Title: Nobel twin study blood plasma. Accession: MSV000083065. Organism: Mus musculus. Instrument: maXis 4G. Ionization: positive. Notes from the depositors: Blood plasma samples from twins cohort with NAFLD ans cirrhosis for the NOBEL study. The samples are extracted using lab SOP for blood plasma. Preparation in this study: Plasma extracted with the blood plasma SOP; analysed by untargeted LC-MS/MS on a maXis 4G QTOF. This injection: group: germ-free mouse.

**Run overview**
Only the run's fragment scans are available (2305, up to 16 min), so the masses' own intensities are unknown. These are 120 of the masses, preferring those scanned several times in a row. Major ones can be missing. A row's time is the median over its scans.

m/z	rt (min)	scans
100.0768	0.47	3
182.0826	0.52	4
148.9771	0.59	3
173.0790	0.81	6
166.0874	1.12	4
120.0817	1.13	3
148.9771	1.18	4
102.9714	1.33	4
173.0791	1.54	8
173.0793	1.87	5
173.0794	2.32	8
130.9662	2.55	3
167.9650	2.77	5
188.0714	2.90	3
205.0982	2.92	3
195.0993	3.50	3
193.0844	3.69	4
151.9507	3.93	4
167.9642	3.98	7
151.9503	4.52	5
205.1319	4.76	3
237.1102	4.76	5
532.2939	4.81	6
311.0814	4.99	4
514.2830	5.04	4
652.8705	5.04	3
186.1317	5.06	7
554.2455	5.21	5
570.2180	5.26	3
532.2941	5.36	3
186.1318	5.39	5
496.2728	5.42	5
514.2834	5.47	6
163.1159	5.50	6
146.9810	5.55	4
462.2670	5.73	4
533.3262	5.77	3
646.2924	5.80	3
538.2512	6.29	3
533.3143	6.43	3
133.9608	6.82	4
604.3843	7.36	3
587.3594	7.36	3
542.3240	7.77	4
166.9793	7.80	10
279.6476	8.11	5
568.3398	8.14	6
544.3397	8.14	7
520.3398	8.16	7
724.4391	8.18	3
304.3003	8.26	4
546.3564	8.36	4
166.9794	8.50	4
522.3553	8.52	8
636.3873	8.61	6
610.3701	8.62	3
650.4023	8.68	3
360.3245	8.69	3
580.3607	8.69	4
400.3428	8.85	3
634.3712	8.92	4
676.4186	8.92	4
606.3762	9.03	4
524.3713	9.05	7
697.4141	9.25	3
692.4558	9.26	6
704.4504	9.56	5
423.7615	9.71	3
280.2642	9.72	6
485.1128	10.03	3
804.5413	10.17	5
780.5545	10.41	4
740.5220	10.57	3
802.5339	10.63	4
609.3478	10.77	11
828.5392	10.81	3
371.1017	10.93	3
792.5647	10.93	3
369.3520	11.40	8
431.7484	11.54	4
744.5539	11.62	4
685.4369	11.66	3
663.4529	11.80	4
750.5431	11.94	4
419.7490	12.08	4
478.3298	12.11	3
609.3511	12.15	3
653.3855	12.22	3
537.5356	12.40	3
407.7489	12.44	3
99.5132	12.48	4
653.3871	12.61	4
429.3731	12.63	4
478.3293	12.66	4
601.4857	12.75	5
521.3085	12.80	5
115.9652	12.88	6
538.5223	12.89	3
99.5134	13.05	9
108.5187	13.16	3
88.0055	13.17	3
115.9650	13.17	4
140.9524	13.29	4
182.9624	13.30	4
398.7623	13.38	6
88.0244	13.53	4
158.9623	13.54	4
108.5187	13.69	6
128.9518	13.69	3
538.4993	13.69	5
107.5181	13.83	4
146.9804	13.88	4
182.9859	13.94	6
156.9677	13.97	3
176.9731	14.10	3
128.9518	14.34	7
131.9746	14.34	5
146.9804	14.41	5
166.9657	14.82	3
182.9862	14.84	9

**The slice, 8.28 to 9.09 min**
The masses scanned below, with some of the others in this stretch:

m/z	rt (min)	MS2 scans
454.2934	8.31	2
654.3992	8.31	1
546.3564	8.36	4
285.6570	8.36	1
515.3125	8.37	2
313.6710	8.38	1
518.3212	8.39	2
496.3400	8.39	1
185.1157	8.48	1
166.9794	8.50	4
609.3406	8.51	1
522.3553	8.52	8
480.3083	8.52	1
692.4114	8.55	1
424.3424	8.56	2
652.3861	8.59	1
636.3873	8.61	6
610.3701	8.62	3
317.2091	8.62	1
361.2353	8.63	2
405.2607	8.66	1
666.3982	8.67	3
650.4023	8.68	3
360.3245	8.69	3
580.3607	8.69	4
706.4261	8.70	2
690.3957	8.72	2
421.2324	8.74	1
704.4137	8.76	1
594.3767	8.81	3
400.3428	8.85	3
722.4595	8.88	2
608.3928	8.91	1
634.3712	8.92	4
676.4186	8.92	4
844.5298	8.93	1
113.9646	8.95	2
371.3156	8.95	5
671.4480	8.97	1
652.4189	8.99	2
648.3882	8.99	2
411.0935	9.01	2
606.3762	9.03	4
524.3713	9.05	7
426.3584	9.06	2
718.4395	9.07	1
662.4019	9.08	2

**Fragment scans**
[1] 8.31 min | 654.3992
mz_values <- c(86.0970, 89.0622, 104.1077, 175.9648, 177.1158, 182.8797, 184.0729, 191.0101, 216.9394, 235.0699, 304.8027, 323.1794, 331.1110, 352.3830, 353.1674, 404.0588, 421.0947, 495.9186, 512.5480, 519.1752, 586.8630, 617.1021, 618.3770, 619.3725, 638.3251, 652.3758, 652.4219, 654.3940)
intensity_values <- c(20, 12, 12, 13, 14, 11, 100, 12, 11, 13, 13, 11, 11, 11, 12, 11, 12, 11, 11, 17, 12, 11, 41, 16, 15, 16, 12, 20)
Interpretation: Mass differences fit 2 H2O to 618.3770. No confident formula. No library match.

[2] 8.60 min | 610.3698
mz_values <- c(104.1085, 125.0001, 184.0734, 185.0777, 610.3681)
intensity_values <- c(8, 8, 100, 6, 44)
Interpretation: The ion is C29H57NO10P+. Confidence 0.99.
Peaks: 125.0001 C2H6O4P+; 184.0734 C5H15NO4P+; 610.3681 C29H57NO10P+ precursor

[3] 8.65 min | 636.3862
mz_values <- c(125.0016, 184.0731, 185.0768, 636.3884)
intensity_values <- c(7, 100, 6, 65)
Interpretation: The ion is C31H59NO10P+. Confidence 0.98.
Peaks: 184.0731 C5H15NO4P+; 636.3884 C31H59NO10P+ precursor

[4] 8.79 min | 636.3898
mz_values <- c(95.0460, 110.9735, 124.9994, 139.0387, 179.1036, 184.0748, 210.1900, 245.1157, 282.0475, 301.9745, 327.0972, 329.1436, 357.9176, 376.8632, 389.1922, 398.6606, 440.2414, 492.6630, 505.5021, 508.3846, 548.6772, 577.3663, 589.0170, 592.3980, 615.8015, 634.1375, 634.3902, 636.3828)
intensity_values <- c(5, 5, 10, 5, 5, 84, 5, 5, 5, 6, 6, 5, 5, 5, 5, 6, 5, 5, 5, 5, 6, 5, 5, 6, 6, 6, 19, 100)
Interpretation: Ion formula probably C31H59NO10P+.
Peaks: 124.9994 C2H6O4P+; 139.0387 C7H7O3+; 184.0748 C12H10NO+; 245.1157 C8H22O6P+; 389.1922 C15H34O9P+; 440.2414 C19H39NO8P+; 592.3980 C30H59NO8P+ loss of CO2; 636.3828 C31H59NO10P+ precursor

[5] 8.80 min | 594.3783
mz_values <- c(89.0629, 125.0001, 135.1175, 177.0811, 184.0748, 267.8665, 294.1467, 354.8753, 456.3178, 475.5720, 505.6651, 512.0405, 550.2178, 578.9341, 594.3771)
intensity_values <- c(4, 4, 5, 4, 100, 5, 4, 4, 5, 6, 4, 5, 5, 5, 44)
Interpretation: Ion formula probably C29H57NO9P+. Confidence 0.59.
Peaks: 125.0001 C2H6O4P+; 135.1175 C10H15+; 184.0748 C12H10NO+; 294.1467 C12H25NO5P+; 594.3771 C29H57NO9P+ precursor

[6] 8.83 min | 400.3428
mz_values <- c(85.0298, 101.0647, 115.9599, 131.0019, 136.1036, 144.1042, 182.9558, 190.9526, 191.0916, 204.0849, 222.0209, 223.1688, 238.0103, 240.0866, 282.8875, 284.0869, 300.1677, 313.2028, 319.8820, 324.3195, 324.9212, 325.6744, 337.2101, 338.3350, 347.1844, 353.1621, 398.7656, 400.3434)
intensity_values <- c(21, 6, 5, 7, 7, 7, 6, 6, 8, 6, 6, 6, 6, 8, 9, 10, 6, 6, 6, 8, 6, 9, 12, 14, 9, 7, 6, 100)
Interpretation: Ion formula probably C23H46NO4+.

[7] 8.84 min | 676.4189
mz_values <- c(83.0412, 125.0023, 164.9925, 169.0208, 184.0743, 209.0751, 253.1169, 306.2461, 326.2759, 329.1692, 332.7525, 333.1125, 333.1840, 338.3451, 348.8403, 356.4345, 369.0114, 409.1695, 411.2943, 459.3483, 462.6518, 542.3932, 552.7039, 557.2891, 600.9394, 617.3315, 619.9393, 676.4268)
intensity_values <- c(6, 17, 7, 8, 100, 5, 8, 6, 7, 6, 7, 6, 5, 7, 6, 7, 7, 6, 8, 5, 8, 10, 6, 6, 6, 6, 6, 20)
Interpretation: Ion formula probably C34H63NO10P+.

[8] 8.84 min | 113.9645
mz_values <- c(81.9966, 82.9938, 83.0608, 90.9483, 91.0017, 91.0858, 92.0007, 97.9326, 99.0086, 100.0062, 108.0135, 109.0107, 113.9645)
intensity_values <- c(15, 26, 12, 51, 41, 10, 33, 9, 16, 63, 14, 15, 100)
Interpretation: No confident formula. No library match.

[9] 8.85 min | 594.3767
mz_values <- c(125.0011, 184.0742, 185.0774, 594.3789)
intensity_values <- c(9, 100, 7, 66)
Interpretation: A weak lead: PC 21:1;O, C29H56NO9P, [M+H]+. Confidence 0.54.
Peaks: 184.0742 C5H15NO4P+; 594.3789 C29H57NO9P+ precursor

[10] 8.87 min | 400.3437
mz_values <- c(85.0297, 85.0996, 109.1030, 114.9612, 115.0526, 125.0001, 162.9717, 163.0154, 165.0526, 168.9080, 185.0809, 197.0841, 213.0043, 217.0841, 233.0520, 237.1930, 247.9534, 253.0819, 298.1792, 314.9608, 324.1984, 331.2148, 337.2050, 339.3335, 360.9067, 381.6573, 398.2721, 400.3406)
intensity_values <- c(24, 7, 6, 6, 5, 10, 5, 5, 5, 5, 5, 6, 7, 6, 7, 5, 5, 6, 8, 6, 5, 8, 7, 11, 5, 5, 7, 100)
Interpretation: The ion is C23H46NO4+. A better scan would help confirm this.

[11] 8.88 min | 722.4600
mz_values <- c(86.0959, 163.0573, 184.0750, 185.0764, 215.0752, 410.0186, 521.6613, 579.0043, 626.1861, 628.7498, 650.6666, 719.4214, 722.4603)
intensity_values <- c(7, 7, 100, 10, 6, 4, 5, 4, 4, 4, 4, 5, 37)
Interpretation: Probably PC 28:2;O3, C36H68NO11P, as [M+H]+. Confidence 0.75.
Peaks: 86.0959 C5H12N+; 184.0750 C12H10NO+; 215.0752 C6H15O8+; 722.4603 C36H69NO11P+ precursor

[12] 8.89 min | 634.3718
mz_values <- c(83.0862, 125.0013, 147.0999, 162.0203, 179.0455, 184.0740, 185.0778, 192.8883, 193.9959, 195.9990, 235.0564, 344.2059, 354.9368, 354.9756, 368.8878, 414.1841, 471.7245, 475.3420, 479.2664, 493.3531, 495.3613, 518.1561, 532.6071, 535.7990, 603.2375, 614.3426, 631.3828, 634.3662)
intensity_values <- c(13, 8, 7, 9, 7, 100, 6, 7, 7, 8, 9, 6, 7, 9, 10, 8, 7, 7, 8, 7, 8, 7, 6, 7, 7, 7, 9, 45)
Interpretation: Ion formula probably C31H57NO10P+. Confidence 0.61.
Peaks: 83.0862 C6H11+; 184.0740 C5H15NO4P+; 344.2059 C17H30NO6+; 475.3420 C29H47O5+; 493.3531 C29H49O6+; 495.3613 C29H52O4P+; 634.3662 C31H57NO10P+ precursor

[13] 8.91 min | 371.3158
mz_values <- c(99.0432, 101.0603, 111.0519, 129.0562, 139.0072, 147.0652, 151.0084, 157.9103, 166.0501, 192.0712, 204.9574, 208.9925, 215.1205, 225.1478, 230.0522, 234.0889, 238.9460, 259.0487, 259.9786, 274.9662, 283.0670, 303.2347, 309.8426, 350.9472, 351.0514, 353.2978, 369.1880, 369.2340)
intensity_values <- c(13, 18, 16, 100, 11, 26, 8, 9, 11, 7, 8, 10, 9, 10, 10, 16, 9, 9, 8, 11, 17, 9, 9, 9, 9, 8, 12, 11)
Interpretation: Ion formula probably C22H43O4+. Much of the strong signal is not assigned to this ion.

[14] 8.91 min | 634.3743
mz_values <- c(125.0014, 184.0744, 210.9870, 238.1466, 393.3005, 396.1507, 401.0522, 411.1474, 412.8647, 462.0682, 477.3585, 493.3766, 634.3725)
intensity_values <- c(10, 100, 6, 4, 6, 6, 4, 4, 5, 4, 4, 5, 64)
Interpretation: Ion formula probably C31H57NO10P+. A better scan would help confirm this.

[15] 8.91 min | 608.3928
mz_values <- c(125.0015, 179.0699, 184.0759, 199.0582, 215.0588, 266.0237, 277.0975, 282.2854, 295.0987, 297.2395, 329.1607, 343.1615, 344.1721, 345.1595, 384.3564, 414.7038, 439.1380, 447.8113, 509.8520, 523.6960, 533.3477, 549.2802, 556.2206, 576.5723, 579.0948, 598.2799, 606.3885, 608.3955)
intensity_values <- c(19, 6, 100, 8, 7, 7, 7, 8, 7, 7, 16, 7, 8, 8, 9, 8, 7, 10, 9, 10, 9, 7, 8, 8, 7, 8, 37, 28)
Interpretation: Ion formula probably C30H59NO9P+. Confidence 0.73.
Peaks: 179.0699 C10H11O3+; 184.0759 C12H10NO+; 277.0975 C15H18O3P+; 608.3955 C30H59NO9P+ precursor

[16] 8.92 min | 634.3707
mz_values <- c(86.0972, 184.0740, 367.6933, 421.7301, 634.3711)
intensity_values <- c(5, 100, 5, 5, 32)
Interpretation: Ion formula probably C31H57NO10P+.
Peaks: 86.0972 C5H12N+; 184.0740 C5H15NO4P+; 634.3711 C31H57NO10P+ precursor

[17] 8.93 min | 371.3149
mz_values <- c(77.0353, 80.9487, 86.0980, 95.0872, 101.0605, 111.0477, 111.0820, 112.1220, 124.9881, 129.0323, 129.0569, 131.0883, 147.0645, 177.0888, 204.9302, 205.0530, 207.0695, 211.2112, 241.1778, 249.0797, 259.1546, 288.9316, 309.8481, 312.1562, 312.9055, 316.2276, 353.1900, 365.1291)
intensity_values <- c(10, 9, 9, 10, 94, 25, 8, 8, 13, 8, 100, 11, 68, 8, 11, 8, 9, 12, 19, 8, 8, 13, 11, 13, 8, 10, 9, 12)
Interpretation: The ion is C22H43O4+.

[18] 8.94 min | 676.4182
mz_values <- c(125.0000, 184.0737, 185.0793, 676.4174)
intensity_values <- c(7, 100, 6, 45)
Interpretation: Probably PC 26:3;O2, C34H62NO10P, as [M+H]+. Confidence 0.82.
Peaks: 125.0000 C2H6O4P+; 184.0737 C5H15NO4P+; 676.4174 C34H63NO10P+ precursor

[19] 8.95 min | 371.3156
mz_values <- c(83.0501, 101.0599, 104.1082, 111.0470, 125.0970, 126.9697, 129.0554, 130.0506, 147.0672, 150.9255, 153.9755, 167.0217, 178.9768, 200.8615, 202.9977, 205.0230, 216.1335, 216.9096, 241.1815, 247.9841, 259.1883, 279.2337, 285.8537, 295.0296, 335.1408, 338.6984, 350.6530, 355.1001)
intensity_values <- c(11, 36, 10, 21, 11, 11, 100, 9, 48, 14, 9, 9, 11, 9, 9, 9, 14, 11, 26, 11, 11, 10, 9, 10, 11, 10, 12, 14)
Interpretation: The ion is C22H43O4+.

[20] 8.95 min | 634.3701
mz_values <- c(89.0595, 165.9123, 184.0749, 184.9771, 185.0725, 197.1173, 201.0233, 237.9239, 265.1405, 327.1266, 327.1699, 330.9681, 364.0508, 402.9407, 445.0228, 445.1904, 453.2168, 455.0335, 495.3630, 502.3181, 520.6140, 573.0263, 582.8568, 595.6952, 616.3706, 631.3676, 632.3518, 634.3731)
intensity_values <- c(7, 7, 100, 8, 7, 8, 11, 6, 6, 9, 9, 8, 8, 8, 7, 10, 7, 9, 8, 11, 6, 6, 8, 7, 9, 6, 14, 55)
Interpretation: Ion formula probably C31H57NO10P+.
Peaks: 89.0595 C4H9O2+; 184.0749 C12H10NO+; 197.1173 C11H17O3+; 502.3181 C29H44NO6+; 634.3731 C31H57NO10P+ precursor

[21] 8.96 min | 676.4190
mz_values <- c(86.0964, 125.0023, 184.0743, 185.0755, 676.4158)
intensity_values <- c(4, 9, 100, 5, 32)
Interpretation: Probably PC 26:3;O2, C34H62NO10P, as [M+H]+. Confidence 0.81.
Peaks: 86.0964 C5H12N+; 184.0743 C5H15NO4P+; 676.4158 C34H63NO10P+ precursor

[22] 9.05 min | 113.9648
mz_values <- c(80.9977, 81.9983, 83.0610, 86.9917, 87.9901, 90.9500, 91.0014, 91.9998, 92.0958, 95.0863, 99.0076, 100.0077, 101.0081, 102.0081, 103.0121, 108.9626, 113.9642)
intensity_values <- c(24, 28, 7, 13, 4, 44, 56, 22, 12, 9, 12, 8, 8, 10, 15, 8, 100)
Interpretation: No confident formula. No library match.

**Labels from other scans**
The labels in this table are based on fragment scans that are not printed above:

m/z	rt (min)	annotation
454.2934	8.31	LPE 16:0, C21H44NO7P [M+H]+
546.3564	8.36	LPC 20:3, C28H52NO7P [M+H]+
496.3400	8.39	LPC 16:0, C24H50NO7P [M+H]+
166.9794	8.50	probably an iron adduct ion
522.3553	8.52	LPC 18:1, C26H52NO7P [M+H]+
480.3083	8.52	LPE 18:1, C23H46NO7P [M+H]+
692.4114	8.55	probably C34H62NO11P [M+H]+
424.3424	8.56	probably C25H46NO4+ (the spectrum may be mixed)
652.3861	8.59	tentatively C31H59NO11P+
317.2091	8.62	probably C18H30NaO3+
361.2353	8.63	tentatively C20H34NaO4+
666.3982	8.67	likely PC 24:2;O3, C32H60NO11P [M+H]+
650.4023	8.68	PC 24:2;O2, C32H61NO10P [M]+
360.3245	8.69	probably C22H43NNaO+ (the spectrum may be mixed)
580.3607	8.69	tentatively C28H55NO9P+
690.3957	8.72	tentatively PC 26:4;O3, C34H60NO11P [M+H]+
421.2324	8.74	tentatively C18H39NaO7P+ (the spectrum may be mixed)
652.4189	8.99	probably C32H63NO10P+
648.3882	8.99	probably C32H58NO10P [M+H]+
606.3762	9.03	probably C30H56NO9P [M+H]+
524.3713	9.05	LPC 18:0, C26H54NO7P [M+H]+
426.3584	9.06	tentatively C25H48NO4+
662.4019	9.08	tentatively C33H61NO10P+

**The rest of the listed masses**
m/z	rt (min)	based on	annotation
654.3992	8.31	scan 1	not assigned
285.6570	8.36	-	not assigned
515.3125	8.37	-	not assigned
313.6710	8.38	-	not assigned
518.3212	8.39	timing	probably [M+Na]+ of the molecule that gives 496.3400 (LPC 16:0)
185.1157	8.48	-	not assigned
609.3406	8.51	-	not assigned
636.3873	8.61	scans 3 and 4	C31H59NO10P+
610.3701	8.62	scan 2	C29H57NO10P+
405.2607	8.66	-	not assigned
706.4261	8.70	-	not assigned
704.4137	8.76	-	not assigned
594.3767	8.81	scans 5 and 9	tentatively PC 21:1;O, C29H56NO9P [M+H]+
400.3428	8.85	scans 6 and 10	tentatively C23H46NO4+
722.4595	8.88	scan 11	likely PC 28:2;O3, C36H68NO11P [M+H]+
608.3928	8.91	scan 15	tentatively C30H59NO9P+
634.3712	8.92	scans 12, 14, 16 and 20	tentatively C31H57NO10P+
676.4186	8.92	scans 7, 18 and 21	likely PC 26:3;O2, C34H62NO10P [M+H]+
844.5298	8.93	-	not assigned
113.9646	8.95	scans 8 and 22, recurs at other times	not assigned (perhaps background, or a peak's tail)
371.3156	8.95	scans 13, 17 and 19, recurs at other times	tentatively C22H43O4+ (the spectrum may be mixed) (perhaps background, or a peak's tail)
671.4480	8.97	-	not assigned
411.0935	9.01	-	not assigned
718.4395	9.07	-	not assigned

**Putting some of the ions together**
- At 8.39 min, 2 masses probably come from one molecule, LPC 16:0 (C24H50NO7P): 496.3400 [M+H]+ and 518.3212 [M+Na]+.